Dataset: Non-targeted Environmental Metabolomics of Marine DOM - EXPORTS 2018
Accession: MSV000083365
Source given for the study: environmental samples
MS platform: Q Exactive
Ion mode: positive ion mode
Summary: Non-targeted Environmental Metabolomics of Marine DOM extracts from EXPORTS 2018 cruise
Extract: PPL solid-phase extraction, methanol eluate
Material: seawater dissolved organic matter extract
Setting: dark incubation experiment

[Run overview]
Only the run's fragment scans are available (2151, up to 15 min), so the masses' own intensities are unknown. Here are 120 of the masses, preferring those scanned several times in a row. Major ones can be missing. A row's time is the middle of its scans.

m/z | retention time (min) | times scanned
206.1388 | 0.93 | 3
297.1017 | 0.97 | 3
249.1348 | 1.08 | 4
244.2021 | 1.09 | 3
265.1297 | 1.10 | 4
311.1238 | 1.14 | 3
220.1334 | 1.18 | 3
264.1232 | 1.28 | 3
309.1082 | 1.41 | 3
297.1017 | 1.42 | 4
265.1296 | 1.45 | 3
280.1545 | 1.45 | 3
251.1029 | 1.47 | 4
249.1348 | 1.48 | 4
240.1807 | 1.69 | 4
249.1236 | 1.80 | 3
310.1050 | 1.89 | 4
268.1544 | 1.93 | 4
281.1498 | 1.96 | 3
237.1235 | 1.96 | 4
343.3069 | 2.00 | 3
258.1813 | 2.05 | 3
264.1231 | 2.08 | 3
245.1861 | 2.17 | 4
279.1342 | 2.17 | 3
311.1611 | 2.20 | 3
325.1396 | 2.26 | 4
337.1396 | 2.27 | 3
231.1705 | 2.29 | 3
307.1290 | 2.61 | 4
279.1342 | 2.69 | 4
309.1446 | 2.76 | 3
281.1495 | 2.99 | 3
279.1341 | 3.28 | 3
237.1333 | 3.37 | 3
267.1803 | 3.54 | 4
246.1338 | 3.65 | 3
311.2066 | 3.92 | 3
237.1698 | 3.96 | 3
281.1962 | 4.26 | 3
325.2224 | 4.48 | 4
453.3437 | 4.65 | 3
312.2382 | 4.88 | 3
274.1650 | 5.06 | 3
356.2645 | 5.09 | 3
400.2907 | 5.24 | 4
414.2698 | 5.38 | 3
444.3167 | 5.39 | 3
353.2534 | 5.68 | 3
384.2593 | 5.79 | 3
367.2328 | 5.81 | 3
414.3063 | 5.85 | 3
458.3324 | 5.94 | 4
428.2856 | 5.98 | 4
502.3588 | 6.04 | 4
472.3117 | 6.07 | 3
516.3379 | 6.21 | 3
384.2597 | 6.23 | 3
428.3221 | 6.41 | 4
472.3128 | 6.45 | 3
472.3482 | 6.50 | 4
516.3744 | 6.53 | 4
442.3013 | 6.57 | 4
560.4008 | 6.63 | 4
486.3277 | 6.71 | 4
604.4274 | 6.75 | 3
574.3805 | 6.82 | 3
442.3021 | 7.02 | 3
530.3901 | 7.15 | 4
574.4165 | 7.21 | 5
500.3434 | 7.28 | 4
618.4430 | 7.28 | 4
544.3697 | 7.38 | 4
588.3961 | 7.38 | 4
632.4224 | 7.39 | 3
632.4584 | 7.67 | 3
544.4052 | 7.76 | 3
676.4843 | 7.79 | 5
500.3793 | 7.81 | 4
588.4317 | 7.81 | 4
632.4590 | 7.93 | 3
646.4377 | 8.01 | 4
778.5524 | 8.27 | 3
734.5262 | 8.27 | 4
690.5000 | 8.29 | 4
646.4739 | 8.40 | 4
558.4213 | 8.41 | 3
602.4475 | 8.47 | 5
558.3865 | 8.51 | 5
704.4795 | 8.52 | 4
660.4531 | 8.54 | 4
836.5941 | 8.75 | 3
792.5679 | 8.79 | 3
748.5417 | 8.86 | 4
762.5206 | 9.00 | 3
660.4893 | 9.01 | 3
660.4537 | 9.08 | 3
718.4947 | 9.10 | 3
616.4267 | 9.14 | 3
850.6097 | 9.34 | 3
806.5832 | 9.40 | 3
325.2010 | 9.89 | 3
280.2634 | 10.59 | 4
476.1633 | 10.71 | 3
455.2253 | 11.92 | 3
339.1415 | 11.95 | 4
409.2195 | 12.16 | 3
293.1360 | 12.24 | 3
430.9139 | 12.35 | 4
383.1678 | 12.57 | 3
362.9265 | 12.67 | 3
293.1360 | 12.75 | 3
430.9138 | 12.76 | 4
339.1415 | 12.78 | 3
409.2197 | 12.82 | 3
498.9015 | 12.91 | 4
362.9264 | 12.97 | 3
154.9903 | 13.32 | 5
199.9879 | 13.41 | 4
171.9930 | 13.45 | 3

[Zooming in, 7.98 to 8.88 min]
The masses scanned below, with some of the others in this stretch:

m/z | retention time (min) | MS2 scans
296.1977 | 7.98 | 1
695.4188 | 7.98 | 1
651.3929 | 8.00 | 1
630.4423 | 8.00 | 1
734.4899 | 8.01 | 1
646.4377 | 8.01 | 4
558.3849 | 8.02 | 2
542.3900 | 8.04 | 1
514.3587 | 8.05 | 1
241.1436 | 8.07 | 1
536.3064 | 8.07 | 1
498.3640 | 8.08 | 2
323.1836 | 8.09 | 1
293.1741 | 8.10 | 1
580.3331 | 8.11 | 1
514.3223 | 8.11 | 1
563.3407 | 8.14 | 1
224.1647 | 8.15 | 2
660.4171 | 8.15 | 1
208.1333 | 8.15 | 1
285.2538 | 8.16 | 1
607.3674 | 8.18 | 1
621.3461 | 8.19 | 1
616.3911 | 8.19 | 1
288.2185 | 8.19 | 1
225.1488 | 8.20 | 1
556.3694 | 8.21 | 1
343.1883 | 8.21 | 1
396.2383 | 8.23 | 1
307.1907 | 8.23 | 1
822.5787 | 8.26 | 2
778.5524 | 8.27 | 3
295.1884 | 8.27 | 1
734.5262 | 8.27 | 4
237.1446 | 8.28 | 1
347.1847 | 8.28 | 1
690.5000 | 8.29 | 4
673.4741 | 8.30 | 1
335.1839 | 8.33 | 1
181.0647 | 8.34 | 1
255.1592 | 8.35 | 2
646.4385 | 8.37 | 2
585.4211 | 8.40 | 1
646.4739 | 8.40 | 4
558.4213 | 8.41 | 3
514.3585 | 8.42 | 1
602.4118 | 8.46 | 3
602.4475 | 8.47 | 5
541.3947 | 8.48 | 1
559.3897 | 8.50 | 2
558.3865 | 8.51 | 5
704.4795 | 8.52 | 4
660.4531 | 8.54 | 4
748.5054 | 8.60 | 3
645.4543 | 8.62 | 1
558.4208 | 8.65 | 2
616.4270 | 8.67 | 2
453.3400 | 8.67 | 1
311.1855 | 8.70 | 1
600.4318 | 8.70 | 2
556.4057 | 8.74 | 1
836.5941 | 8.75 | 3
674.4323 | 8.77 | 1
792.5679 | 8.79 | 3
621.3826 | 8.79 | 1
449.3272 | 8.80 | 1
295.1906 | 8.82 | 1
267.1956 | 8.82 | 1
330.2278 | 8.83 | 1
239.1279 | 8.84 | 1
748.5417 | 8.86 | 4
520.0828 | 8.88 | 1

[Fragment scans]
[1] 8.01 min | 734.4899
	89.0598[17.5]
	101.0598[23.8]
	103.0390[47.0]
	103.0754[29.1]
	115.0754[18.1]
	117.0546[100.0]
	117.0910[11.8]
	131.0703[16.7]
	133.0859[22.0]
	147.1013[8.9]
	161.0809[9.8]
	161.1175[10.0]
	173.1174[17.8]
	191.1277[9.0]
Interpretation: Ion formula probably C34H72NO15+. This spectrum alone may not be enough to confirm it.
Possible structures for C34H68O15 [M+NH4]+ (probability): CCCCCCCCOCCOCCOCCOCCOCCOCCOCCOCCOCCOCCOCCOCCOCC(=O)O, p=0.28; other, p=0.72
Peaks: 89.0598 C4H9O2+; 101.0598 C5H9O2+; 103.0390 C4H7O3+; 103.0754 C5H11O2+; 115.0754 C6H11O2+; 117.0546 C5H9O3+; 117.0910 C6H13O2+; 131.0703 C6H11O3+; 133.0859 C6H13O3+; 147.1013 C7H15O3+; 161.0809 C7H13O4+; 161.1175 C8H17O3+; 173.1174 C9H17O3+; 191.1277 C9H19O4+

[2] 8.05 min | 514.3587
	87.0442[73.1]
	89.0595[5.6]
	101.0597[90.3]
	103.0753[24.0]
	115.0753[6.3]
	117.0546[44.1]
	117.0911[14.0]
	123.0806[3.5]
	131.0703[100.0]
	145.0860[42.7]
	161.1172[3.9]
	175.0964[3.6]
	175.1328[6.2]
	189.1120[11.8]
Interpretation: Ion formula probably C24H52NO10+.
Peaks: 87.0442 C4H7O2+; 89.0595 C4H9O2+; 101.0597 C5H9O2+; 103.0753 C5H11O2+; 115.0753 C6H11O2+; 117.0546 C5H9O3+; 117.0911 C6H13O2+; 131.0703 C6H11O3+; 145.0860 C7H13O3+; 175.1328 C9H19O3+; 189.1120 C9H17O4+

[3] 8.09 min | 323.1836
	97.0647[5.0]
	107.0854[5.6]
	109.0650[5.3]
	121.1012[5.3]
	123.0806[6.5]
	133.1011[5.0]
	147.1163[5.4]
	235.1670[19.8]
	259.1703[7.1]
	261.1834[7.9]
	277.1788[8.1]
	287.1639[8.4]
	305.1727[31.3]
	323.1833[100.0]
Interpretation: Mass differences fit H2O to 305.1727, CH2O2 to 277.1788. By mass alone: 133.1011 C10H13+, 123.0806 C8H11O+, 121.1012 C9H13+, 109.0650 C7H9O+, 107.0854 C8H11+, 97.0647 C6H9O+. Candidate ion formulas, none certain: C16H28NaO5+, score 0.18.

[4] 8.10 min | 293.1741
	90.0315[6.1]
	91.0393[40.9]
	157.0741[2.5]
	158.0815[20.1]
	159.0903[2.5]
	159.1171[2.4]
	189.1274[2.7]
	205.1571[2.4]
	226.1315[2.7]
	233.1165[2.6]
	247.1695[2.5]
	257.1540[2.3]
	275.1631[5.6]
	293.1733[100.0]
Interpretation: Ion formula C17H25O4+; adduct and structure open. This scan alone may not settle the call.
Peaks: 91.0393 C3H7O3+; 159.1171 C12H15+; 189.1274 C13H17O+; 233.1165 C14H17O3+; 247.1695 C16H23O2+; 257.1540 C17H21O2+; 293.1733 C17H25O4+ precursor

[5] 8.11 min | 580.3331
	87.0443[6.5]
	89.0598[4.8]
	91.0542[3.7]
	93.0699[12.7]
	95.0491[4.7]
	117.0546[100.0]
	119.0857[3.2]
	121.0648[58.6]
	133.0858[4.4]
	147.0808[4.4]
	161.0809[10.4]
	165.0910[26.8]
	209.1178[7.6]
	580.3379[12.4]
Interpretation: Tentatively COC(=O)COCCOCCOCCOCCOCCOCCOCCOCCOCCOc1ccccc1 (C27H46O12, [M+NH4]+). Likely class: Phenol ethers.
Possible structures for C27H46O12 [M+NH4]+ (probability): COC(=O)COCCOCCOCCOCCOCCOCCOCCOCCOCCOc1ccccc1, p=0.56; O=C(O)CCOCCOCCOCCOCCOCCOCCOCCOCCOCCOc1ccccc1, p=0.06; other, p=0.38
Peaks: 87.0443 C4H7O2+; 89.0598 C4H9O2+; 93.0699 C7H9+; 95.0491 C6H7O+; 117.0546 C5H9O3+; 121.0648 C8H9O+; 133.0858 C6H13O3+; 147.0808 C10H11O+; 161.0809 C7H13O4+; 165.0910 C10H13O2+; 209.1178 C12H17O3+; 580.3379 C27H50NO12+ precursor

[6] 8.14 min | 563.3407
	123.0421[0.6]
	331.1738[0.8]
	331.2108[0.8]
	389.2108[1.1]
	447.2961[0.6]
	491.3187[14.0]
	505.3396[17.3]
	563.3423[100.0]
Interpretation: Ion formula C26H52NaO11+; adduct and structure open. Another ion of the same compound would help confirm this.

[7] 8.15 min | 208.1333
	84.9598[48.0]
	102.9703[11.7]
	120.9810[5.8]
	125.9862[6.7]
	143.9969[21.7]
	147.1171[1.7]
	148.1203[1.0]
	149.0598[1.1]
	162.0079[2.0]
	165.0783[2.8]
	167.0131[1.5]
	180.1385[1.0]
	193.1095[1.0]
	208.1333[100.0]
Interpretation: Ion formula probably C12H18NO2+. This spectrum alone may not be enough to confirm it.

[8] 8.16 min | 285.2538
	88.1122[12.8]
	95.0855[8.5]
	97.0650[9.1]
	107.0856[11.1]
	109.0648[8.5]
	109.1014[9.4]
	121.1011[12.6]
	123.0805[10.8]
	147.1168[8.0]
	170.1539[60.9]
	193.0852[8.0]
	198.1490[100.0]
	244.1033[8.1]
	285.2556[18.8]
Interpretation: C16H33N2O2+; most likely C16H32N2O2 as [M+H]+. No structure assigned. This scan alone may not settle the call.
Peaks: 88.1122 C5H14N+; 95.0855 C7H11+; 97.0650 C6H9O+; 107.0856 C8H11+; 109.0648 C7H9O+; 109.1014 C8H13+; 121.1011 C9H13+; 123.0805 C8H11O+; 147.1168 C11H15+; 170.1539 C10H20NO+; 198.1490 C11H20NO2+; 285.2556 C16H33N2O2+ precursor

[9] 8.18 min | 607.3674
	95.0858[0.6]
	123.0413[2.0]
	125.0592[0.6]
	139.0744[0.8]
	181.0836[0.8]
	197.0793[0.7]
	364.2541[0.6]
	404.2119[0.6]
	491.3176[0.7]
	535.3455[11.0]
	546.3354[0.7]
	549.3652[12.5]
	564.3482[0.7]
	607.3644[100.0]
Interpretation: C28H56NaO12+; most likely C28H56O12 as [M+Na]+. No structure assigned. Another ion of the same compound would help confirm this.
Peaks: 95.0858 C7H11+; 123.0413 C5H8NaO2+; 125.0592 C7H9O2+; 181.0836 C8H14NaO3+; 197.0793 C8H14NaO4+; 535.3455 C25H52NaO10+; 549.3652 C28H53O10+; 607.3644 C28H56NaO12+ precursor

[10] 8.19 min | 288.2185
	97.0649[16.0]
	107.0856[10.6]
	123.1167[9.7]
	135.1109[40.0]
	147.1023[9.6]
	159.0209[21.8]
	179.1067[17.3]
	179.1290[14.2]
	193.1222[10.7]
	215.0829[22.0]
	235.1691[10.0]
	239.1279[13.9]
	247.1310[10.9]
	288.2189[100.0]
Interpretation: By mass alone: 123.1167 C9H15+, 97.0649 C6H9O+.

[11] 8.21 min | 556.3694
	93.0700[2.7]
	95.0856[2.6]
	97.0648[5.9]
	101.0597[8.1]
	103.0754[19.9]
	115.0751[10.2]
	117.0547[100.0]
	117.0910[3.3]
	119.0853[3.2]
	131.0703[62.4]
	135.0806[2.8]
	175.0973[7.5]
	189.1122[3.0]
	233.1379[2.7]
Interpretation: C26H54NO11+; most likely C26H50O11 as [M+NH4]+. No structure assigned.
Peaks: 97.0648 C6H9O+; 101.0597 C5H9O2+; 103.0754 C5H11O2+; 115.0751 C6H11O2+; 117.0547 C5H9O3+; 131.0703 C6H11O3+; 175.0973 C8H15O4+

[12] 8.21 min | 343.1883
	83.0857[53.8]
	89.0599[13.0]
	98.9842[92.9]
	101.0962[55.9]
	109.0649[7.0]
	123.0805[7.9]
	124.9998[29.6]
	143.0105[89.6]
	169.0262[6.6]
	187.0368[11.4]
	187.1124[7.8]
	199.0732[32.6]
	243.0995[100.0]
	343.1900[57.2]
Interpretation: Tentatively bis(2-butoxyethyl) 2-hydroxyethyl phosphate, CCCCOCCOP(=O)(OCCO)OCCOCCCC (C14H31O7P, [M+H]+). Likely class: Organic phosphoric acids and derivatives.
Possible structures for C14H31O7P [M+H]+ (probability): bis(2-butoxyethyl) 2-hydroxyethyl phosphate, CCCCOCCOP(=O)(OCCO)OCCOCCCC, p=0.61; CCCCOCCOCCOP(=O)(O)OCCOCCCC (in silico), p=0.05; other, p=0.34
Peaks: 83.0857 C6H11+; 89.0599 C4H9O2+; 98.9842 H4O4P+; 101.0962 C6H13O+; 109.0649 C7H9O+; 123.0805 C8H11O+; 124.9998 C2H6O4P+; 143.0105 C2H8O5P+; 169.0262 C4H10O5P+; 187.0368 C4H12O6P+; 187.1124 C13H15O+; 199.0732 C6H16O5P+; 243.0995 C8H20O6P+; 343.1900 C14H32O7P+ precursor

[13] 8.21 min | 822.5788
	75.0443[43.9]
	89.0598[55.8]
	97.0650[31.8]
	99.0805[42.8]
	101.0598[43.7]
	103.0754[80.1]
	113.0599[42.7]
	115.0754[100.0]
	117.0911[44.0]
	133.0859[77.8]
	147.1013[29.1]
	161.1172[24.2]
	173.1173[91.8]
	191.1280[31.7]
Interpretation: By mass alone: 173.1173 C9H17O3+, 161.1172 C8H17O3+, 147.1013 C7H15O3+, 133.0859 C6H13O3+, 117.0911 C6H13O2+, 115.0754 C6H11O2+, 113.0599 C6H9O2+, 103.0754 C5H11O2+, 101.0598 C5H9O2+, 99.0805 C6H11O+, 97.0650 C6H9O+, 89.0598 C4H9O2+, 75.0443 C3H7O2+. Commonly read as 133.0859 (polyethylene glycol unit), 89.0598 (polyethylene glycol unit), though other structures fit.

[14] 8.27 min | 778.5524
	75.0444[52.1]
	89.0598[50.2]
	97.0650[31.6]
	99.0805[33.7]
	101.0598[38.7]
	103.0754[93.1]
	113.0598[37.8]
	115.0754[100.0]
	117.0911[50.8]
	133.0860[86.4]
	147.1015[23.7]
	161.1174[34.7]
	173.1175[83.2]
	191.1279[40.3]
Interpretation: By mass alone: 173.1175 C9H17O3+, 161.1174 C8H17O3+, 147.1015 C7H15O3+, 133.0860 C6H13O3+, 117.0911 C6H13O2+, 115.0754 C6H11O2+, 113.0598 C6H9O2+, 103.0754 C5H11O2+, 101.0598 C5H9O2+, 99.0805 C6H11O+, 97.0650 C6H9O+, 89.0598 C4H9O2+, 75.0444 C3H7O2+. Commonly read as 133.0860 (polyethylene glycol unit), 89.0598 (polyethylene glycol unit), though other structures fit.

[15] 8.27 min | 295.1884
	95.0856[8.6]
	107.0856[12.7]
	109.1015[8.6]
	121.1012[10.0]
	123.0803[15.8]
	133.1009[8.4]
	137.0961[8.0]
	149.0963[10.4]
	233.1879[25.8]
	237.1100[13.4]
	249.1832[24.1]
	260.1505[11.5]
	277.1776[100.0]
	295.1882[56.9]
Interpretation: Mass differences fit H2O to 277.1776, H2O + NH3 to 260.1505, CH2O2 to 249.1832. By mass alone: 137.0961 C9H13O+, 133.1009 C10H13+, 123.0803 C8H11O+, 121.1012 C9H13+, 109.1015 C8H13+, 95.0856 C7H11+. Candidate ion formulas, none certain: C15H28NaO4+, score 0.21.

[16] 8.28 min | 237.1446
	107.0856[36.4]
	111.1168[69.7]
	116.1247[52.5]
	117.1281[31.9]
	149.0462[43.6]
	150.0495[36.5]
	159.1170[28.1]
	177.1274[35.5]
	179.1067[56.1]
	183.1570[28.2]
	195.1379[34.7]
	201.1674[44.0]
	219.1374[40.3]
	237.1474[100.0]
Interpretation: Mass differences fit HCl to 201.1674. By mass alone: 149.0462 C6H5N4O+, 111.1168 C8H15+.

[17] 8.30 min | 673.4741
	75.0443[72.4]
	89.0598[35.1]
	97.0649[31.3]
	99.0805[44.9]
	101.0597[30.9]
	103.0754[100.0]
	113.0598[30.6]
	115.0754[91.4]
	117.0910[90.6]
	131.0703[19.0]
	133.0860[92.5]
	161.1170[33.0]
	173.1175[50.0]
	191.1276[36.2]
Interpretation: C33H69O13+; most likely C33H68O13 as [M+H]+. No structure assigned.
Possible structures for C33H68O13 [M+H]+ (probability): CC(COCC(C)OC(C)COCC(C)OC(C)CO)OCC(O)COCC(C)OCC(C)OC(C)COCC(C)OC(C)CO, p=0.10; other, p=0.90
Peaks: 75.0443 C3H7O2+; 89.0598 C4H9O2+; 97.0649 C6H9O+; 99.0805 C6H11O+; 101.0597 C5H9O2+; 103.0754 C5H11O2+; 113.0598 C6H9O2+; 115.0754 C6H11O2+; 117.0910 C6H13O2+; 131.0703 C6H11O3+; 133.0860 C6H13O3+; 161.1170 C8H17O3+; 173.1175 C9H17O3+; 191.1276 C9H19O4+

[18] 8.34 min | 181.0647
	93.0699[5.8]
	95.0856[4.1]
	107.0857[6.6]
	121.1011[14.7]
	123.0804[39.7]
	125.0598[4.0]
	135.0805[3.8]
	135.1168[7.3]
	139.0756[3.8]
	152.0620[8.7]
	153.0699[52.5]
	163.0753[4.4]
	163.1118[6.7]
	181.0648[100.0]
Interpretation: Ion formula probably C13H9O+.

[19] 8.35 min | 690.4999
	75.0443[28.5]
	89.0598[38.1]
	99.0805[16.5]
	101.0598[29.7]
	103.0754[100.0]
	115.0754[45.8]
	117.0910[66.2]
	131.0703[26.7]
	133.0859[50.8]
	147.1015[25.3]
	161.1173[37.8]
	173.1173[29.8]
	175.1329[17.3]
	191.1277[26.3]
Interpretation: Appears at about the same time as scan 17, and the two masses fit one molecule, C33H68O13, as [M+H]+ there and [M+NH4]+ here. So this ion is probably C33H72NO13+.
Peaks: 75.0443 C3H7O2+; 89.0598 C4H9O2+; 99.0805 C6H11O+; 101.0598 C5H9O2+; 103.0754 C5H11O2+; 115.0754 C6H11O2+; 117.0910 C6H13O2+; 131.0703 C6H11O3+; 133.0859 C6H13O3+; 147.1015 C7H15O3+; 161.1173 C8H17O3+; 173.1173 C9H17O3+; 175.1329 C9H19O3+; 191.1277 C9H19O4+

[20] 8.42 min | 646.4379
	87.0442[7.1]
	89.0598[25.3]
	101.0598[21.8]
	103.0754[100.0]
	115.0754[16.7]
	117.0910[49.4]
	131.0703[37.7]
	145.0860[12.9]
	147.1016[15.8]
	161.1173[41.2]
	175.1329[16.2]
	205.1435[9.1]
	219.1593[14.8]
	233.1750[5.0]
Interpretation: Ion formula probably C30H64NO13+.
Peaks: 87.0442 C4H7O2+; 89.0598 C4H9O2+; 101.0598 C5H9O2+; 103.0754 C5H11O2+; 115.0754 C6H11O2+; 117.0910 C6H13O2+; 131.0703 C6H11O3+; 145.0860 C7H13O3+; 147.1016 C7H15O3+; 161.1173 C8H17O3+; 175.1329 C9H19O3+; 205.1435 C10H21O4+; 219.1593 C11H23O4+; 233.1750 C12H25O4+

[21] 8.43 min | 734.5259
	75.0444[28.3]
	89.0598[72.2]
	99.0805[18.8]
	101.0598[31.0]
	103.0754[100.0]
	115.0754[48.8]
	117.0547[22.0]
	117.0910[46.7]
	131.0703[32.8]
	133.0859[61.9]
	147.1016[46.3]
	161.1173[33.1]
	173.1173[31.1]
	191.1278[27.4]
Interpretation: Ion formula probably C35H76NO14+.
Peaks: 75.0444 C3H7O2+; 89.0598 C4H9O2+; 99.0805 C6H11O+; 101.0598 C5H9O2+; 103.0754 C5H11O2+; 115.0754 C6H11O2+; 117.0547 C5H9O3+; 117.0910 C6H13O2+; 131.0703 C6H11O3+; 133.0859 C6H13O3+; 147.1016 C7H15O3+; 161.1173 C8H17O3+; 173.1173 C9H17O3+; 191.1278 C9H19O4+

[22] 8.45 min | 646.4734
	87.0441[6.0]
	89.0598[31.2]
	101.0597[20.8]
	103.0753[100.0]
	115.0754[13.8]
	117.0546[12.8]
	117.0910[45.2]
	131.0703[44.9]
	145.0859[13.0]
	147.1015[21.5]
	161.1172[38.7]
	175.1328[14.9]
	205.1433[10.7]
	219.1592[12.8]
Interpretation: C31H68NO12+; most likely C31H64O12 as [M+NH4]+. No structure assigned.
Peaks: 87.0441 C4H7O2+; 89.0598 C4H9O2+; 101.0597 C5H9O2+; 103.0753 C5H11O2+; 115.0754 C6H11O2+; 117.0546 C5H9O3+; 117.0910 C6H13O2+; 131.0703 C6H11O3+; 145.0859 C7H13O3+; 147.1015 C7H15O3+; 161.1172 C8H17O3+; 175.1328 C9H19O3+; 205.1433 C10H21O4+; 219.1592 C11H23O4+

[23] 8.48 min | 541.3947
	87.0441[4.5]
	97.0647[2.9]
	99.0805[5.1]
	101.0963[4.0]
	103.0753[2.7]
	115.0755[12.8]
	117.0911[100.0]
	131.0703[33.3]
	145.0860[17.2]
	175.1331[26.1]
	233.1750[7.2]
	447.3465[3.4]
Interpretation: Tentatively PPG (9), CC(O)COC(C)COC(C)COC(C)COC(C)COC(C)COC(C)COC(C)COC(C)CO (C27H56O10, [M+H]+). Likely class: Organooxygen compounds.
Possible structures for C27H56O10 [M+H]+ (probability): PPG (9), CC(O)COC(C)COC(C)COC(C)COC(C)COC(C)COC(C)COC(C)COC(C)CO, p=0.65; other, p=0.35
Peaks: 87.0441 C4H7O2+; 99.0805 C6H11O+; 115.0755 C6H11O2+; 117.0911 C6H13O2+; 131.0703 C6H11O3+; 145.0860 C7H13O3+; 175.1331 C9H19O3+; 233.1750 C12H25O4+

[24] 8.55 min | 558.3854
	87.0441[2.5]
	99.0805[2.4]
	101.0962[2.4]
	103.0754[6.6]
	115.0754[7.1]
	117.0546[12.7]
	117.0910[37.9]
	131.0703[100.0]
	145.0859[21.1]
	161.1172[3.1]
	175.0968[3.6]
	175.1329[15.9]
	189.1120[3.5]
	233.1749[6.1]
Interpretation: Ion formula probably C26H56NO11+.
Peaks: 103.0754 C5H11O2+; 115.0754 C6H11O2+; 117.0546 C5H9O3+; 117.0910 C6H13O2+; 131.0703 C6H11O3+; 145.0859 C7H13O3+; 175.1329 C9H19O3+; 233.1749 C12H25O4+

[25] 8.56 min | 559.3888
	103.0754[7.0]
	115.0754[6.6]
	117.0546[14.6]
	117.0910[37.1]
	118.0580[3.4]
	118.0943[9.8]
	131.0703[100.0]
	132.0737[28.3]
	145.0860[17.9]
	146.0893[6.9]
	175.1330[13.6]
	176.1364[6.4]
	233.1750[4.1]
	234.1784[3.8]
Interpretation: By mass alone: 145.0860 C7H13O3+, 131.0703 C6H11O3+, 117.0910 C6H13O2+, 117.0546 C5H9O3+, 115.0754 C6H11O2+, 103.0754 C5H11O2+.

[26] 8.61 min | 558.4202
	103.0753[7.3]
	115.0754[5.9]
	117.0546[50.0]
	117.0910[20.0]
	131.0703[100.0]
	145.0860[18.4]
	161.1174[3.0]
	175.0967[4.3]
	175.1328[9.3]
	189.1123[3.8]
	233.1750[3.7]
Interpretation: Tentatively PPG (9), CC(O)COC(C)COC(C)COC(C)COC(C)COC(C)COC(C)COC(C)COC(C)CO or a related isomer (C27H56O10, [M+NH4]+).
Possible structures for C27H56O10 [M+NH4]+ (probability): PPG (9), CC(O)COC(C)COC(C)COC(C)COC(C)COC(C)COC(C)COC(C)COC(C)CO, p=0.47; other, p=0.53
Peaks: 103.0753 C5H11O2+; 115.0754 C6H11O2+; 117.0546 C5H9O3+; 117.0910 C6H13O2+; 131.0703 C6H11O3+; 145.0860 C7H13O3+; 175.0967 C8H15O4+; 175.1328 C9H19O3+

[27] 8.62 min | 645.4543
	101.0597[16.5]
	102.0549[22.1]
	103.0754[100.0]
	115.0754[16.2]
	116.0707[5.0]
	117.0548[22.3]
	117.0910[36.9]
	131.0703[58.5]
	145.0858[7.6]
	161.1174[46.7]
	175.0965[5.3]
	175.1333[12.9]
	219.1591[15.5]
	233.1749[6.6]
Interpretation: By mass alone: 161.1174 C8H17O3+, 145.0858 C7H13O3+, 131.0703 C6H11O3+, 117.0910 C6H13O2+, 117.0548 C5H9O3+, 116.0707 C5H10NO2+, 115.0754 C6H11O2+, 103.0754 C5H11O2+, 102.0549 C4H8NO2+, 101.0597 C5H9O2+.

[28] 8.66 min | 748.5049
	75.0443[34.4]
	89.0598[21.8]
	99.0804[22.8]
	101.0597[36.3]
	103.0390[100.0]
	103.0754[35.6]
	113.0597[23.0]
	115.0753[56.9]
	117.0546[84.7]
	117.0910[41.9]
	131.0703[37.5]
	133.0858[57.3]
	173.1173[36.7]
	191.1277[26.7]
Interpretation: Ion formula probably C35H74NO15+. This spectrum alone may not be enough to confirm it.
Possible structures for C35H70O15 [M+NH4]+ (probability): CCCCCCCCC(=O)OCCOCCOCCOCCOCCOCCOCCOCCOCCOCCOCCOCCOCCO, p=0.33; other, p=0.67
Peaks: 75.0443 C3H7O2+; 89.0598 C4H9O2+; 99.0804 C6H11O+; 101.0597 C5H9O2+; 103.0390 C4H7O3+; 103.0754 C5H11O2+; 113.0597 C6H9O2+; 115.0753 C6H11O2+; 117.0546 C5H9O3+; 117.0910 C6H13O2+; 131.0703 C6H11O3+; 133.0858 C6H13O3+; 173.1173 C9H17O3+; 191.1277 C9H19O4+

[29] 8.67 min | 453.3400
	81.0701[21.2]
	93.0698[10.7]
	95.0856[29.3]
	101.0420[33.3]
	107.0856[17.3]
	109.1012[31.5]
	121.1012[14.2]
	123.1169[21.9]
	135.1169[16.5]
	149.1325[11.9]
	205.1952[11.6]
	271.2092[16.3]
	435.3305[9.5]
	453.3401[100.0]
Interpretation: Mass differences fit H2O to 435.3305. Candidate ion formulas, none certain: C27H49O3S+, score 0.75. If C27H49O3S+: peaks explained: 435.3305 C27H47O2S+, 271.2092 C16H31OS+, 205.1952 C15H25+, 149.1325 C11H17+, 135.1169 C10H15+, 123.1169 C9H15+, 121.1012 C9H13+, 109.1012 C8H13+, 107.0856 C8H11+, 101.0420 C5H9S+, 95.0856 C7H11+, 93.0698 C7H9+, 81.0701 C6H9+.

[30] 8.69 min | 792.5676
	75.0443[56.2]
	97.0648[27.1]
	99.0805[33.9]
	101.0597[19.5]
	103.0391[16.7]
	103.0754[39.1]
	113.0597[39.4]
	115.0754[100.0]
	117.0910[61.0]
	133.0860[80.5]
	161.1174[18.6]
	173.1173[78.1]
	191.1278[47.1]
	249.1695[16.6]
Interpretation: Ion formula probably C38H82NO15+.
Peaks: 75.0443 C3H7O2+; 97.0648 C6H9O+; 99.0805 C6H11O+; 101.0597 C5H9O2+; 103.0391 C4H7O3+; 103.0754 C5H11O2+; 113.0597 C6H9O2+; 115.0754 C6H11O2+; 117.0910 C6H13O2+; 133.0860 C6H13O3+; 161.1174 C8H17O3+; 173.1173 C9H17O3+; 191.1278 C9H19O4+; 249.1695 C12H25O5+

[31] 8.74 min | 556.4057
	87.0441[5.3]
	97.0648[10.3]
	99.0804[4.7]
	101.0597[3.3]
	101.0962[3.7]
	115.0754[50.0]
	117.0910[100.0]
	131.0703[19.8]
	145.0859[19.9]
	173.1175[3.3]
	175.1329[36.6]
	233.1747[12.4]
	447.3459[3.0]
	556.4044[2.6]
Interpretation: C27H58NO10+; most likely C27H54O10 as [M+NH4]+. No structure assigned. This scan alone may not settle the call.
Peaks: 87.0441 C4H7O2+; 97.0648 C6H9O+; 99.0804 C6H11O+; 115.0754 C6H11O2+; 117.0910 C6H13O2+; 131.0703 C6H11O3+; 145.0859 C7H13O3+; 175.1329 C9H19O3+; 233.1747 C12H25O4+; 556.4044 C27H58NO10+ precursor

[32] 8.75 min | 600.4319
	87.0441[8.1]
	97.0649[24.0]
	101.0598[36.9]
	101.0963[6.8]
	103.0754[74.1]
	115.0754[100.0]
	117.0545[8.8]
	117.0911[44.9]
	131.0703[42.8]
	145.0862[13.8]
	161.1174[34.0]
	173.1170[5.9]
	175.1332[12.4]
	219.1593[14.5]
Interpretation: Ion formula probably C29H62NO11+.
Peaks: 87.0441 C4H7O2+; 97.0649 C6H9O+; 101.0598 C5H9O2+; 101.0963 C6H13O+; 103.0754 C5H11O2+; 115.0754 C6H11O2+; 117.0545 C5H9O3+; 117.0911 C6H13O2+; 131.0703 C6H11O3+; 145.0862 C7H13O3+; 161.1174 C8H17O3+; 173.1170 C9H17O3+; 175.1332 C9H19O3+; 219.1593 C11H23O4+

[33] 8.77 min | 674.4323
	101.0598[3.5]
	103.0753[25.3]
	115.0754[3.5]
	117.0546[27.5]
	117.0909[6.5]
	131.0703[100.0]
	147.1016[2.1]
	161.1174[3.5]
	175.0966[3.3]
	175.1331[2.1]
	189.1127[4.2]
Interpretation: Candidate ion formulas, none certain: C31H64NO14+, score 0.52. Top candidate: [M+NH4]+ of C31H60O14. If C31H64NO14+: peaks explained: 189.1127 C9H17O4+, 131.0703 C6H11O3+, 117.0909 C6H13O2+, 117.0546 C5H9O3+, 103.0753 C5H11O2+.

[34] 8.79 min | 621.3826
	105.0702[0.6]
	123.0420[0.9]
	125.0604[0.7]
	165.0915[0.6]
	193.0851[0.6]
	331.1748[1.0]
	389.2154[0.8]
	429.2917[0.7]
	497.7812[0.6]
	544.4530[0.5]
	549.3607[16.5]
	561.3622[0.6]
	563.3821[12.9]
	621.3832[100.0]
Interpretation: C29H58NaO12+; most likely C29H58O12 as [M+Na]+. No structure assigned. Another ion of the same compound would help confirm this.
Peaks: 123.0420 C5H8NaO2+; 331.1748 C16H27O7+; 389.2154 C17H34NaO8+; 549.3607 C26H54NaO10+; 621.3832 C29H58NaO12+ precursor

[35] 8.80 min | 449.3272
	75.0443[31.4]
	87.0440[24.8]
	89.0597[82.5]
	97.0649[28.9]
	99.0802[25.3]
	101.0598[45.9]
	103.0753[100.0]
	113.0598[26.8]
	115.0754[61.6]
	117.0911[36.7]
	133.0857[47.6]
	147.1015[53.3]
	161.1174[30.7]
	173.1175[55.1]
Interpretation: By mass alone: 173.1175 C9H17O3+, 161.1174 C8H17O3+, 147.1015 C7H15O3+, 133.0857 C6H13O3+, 117.0911 C6H13O2+, 115.0754 C6H11O2+, 113.0598 C6H9O2+, 103.0753 C5H11O2+, 101.0598 C5H9O2+, 99.0802 C6H11O+, 97.0649 C6H9O+, 89.0597 C4H9O2+, 87.0440 C4H7O2+, 75.0443 C3H7O2+. Commonly read as 133.0857 (polyethylene glycol unit), 89.0597 (polyethylene glycol unit), though other structures fit.

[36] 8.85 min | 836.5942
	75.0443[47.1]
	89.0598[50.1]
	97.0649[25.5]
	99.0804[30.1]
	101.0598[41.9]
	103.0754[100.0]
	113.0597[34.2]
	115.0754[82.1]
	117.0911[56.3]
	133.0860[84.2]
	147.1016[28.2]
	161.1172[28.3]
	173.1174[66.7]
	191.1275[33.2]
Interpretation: Ion formula probably C40H86NO16+.
Peaks: 75.0443 C3H7O2+; 89.0598 C4H9O2+; 97.0649 C6H9O+; 99.0804 C6H11O+; 101.0598 C5H9O2+; 103.0754 C5H11O2+; 113.0597 C6H9O2+; 115.0754 C6H11O2+; 117.0911 C6H13O2+; 133.0860 C6H13O3+; 147.1016 C7H15O3+; 161.1172 C8H17O3+; 173.1174 C9H17O3+; 191.1275 C9H19O4+

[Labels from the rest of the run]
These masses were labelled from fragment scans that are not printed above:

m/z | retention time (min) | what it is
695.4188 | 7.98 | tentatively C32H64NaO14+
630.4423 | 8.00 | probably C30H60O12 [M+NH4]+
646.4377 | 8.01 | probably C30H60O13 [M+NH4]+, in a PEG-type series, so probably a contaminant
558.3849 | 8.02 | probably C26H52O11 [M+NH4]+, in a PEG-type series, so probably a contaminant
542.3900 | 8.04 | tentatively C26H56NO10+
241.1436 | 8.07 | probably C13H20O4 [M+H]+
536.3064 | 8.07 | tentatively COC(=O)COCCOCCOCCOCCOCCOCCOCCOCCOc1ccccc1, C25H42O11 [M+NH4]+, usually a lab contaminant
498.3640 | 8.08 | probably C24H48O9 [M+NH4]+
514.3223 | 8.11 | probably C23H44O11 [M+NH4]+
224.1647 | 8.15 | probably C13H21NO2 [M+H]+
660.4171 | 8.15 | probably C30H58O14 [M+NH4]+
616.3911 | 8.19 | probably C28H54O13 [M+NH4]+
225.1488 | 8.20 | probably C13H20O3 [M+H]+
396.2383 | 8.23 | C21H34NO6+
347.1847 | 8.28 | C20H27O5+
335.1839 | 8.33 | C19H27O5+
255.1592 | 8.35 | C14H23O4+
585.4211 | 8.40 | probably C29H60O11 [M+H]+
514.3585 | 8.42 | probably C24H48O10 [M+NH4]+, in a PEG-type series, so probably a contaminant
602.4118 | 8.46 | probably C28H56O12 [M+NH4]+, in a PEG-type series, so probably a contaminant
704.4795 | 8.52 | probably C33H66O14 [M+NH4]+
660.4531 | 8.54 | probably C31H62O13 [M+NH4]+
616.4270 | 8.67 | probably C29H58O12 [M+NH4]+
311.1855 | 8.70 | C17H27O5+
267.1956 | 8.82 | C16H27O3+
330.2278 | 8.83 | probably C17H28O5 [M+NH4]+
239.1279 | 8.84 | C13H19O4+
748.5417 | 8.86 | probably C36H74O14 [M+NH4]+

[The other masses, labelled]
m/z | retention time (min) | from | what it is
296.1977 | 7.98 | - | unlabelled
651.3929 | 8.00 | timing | probably [M+Na]+ of the molecule that gives 646.4377 (C30H60O13), in a PEG-type series, so probably a contaminant
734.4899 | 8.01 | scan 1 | tentatively C34H72NO15+, in a PEG-type series, so probably a contaminant
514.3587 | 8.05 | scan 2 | tentatively C24H52NO10+, in a PEG-type series, so probably a contaminant
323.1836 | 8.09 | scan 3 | unlabelled
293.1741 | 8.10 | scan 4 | probably C17H25O4+
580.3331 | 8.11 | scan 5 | tentatively COC(=O)COCCOCCOCCOCCOCCOCCOCCOCCOCCOc1ccccc1, C27H46O12 [M+NH4]+, usually a lab contaminant
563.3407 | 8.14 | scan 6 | probably C26H52NaO11+
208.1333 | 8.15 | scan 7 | tentatively C12H18NO2+
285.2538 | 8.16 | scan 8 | probably C16H32N2O2 [M+H]+
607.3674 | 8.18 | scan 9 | probably C28H56O12 [M+Na]+
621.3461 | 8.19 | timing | probably [M+Na]+ of the molecule that gives 616.3911 (C28H54O13)
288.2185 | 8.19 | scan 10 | unlabelled
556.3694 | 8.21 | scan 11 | probably C26H50O11 [M+NH4]+
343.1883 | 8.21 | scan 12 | tentatively bis(2-butoxyethyl) 2-hydroxyethyl phosphate, C14H31O7P [M+H]+, usually a lab contaminant
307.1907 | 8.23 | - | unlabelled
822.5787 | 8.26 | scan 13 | unlabelled
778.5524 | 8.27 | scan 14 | unlabelled
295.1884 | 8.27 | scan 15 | unlabelled
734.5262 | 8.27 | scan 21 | tentatively C35H76NO14+
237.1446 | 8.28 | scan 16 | unlabelled
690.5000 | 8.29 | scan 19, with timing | probably [M+NH4]+ of the molecule that gives 673.4741 (C33H68O13)
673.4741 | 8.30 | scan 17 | probably C33H68O13 [M+H]+
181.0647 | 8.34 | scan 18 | tentatively C13H9O+
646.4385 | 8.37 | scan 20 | tentatively C30H64NO13+, in a PEG-type series, so probably a contaminant
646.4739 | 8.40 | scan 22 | probably C31H64O12 [M+NH4]+
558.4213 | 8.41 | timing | probably [M+NH4]+ of the molecule that gives 541.3947 (tentatively PPG (9)), usually a lab contaminant
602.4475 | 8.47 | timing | probably [M+NH4]+ of the molecule that gives 585.4211 (C29H60O11)
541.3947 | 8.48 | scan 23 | tentatively PPG (9), C27H56O10 [M+H]+, usually a lab contaminant
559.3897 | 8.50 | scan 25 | unlabelled
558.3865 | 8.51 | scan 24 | tentatively C26H56NO11+, in a PEG-type series, so probably a contaminant
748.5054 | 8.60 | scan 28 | tentatively C35H74NO15+
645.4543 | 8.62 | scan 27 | unlabelled
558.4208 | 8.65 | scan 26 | tentatively PPG (9) or an isomer, C27H56O10 [M+NH4]+, usually a lab contaminant
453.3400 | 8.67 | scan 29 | unlabelled
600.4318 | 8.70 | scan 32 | tentatively C29H62NO11+
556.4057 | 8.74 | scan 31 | probably C27H54O10 [M+NH4]+
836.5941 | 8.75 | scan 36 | tentatively C40H86NO16+
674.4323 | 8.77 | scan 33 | unlabelled
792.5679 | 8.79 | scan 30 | tentatively C38H82NO15+
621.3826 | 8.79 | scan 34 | probably C29H58O12 [M+Na]+
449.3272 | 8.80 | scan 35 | unlabelled
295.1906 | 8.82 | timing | probably [M+H-H2O]+ of the molecule that gives 330.2278 (C17H28O5)
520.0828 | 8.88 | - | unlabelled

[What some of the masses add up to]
- At 8.01 min, 2 masses probably come from one molecule, C30H60O13, in a PEG-type series, so probably a contaminant: 646.4377 [M+NH4]+ and 651.3929 [M+Na]+.
- At 8.19 min, 2 masses probably come from one molecule, C28H54O13: 616.3911 [M+NH4]+ and 621.3461 [M+Na]+.
- At 8.30 min, 2 masses probably come from one molecule, C33H68O13: 673.4741 [M+H]+ and 690.5000 [M+NH4]+.
- At 8.40 min, 2 masses probably come from one molecule, C29H60O11: 585.4211 [M+H]+ and 602.4475 [M+NH4]+.
- At 8.48 min, 2 masses probably come from one molecule, tentatively PPG (9) (C27H56O10), usually a lab contaminant: 541.3947 [M+H]+ and 558.4213 [M+NH4]+.
- At 8.83 min, 2 masses probably come from one molecule, C17H28O5: 330.2278 [M+NH4]+ and 295.1906 [M+H-H2O]+.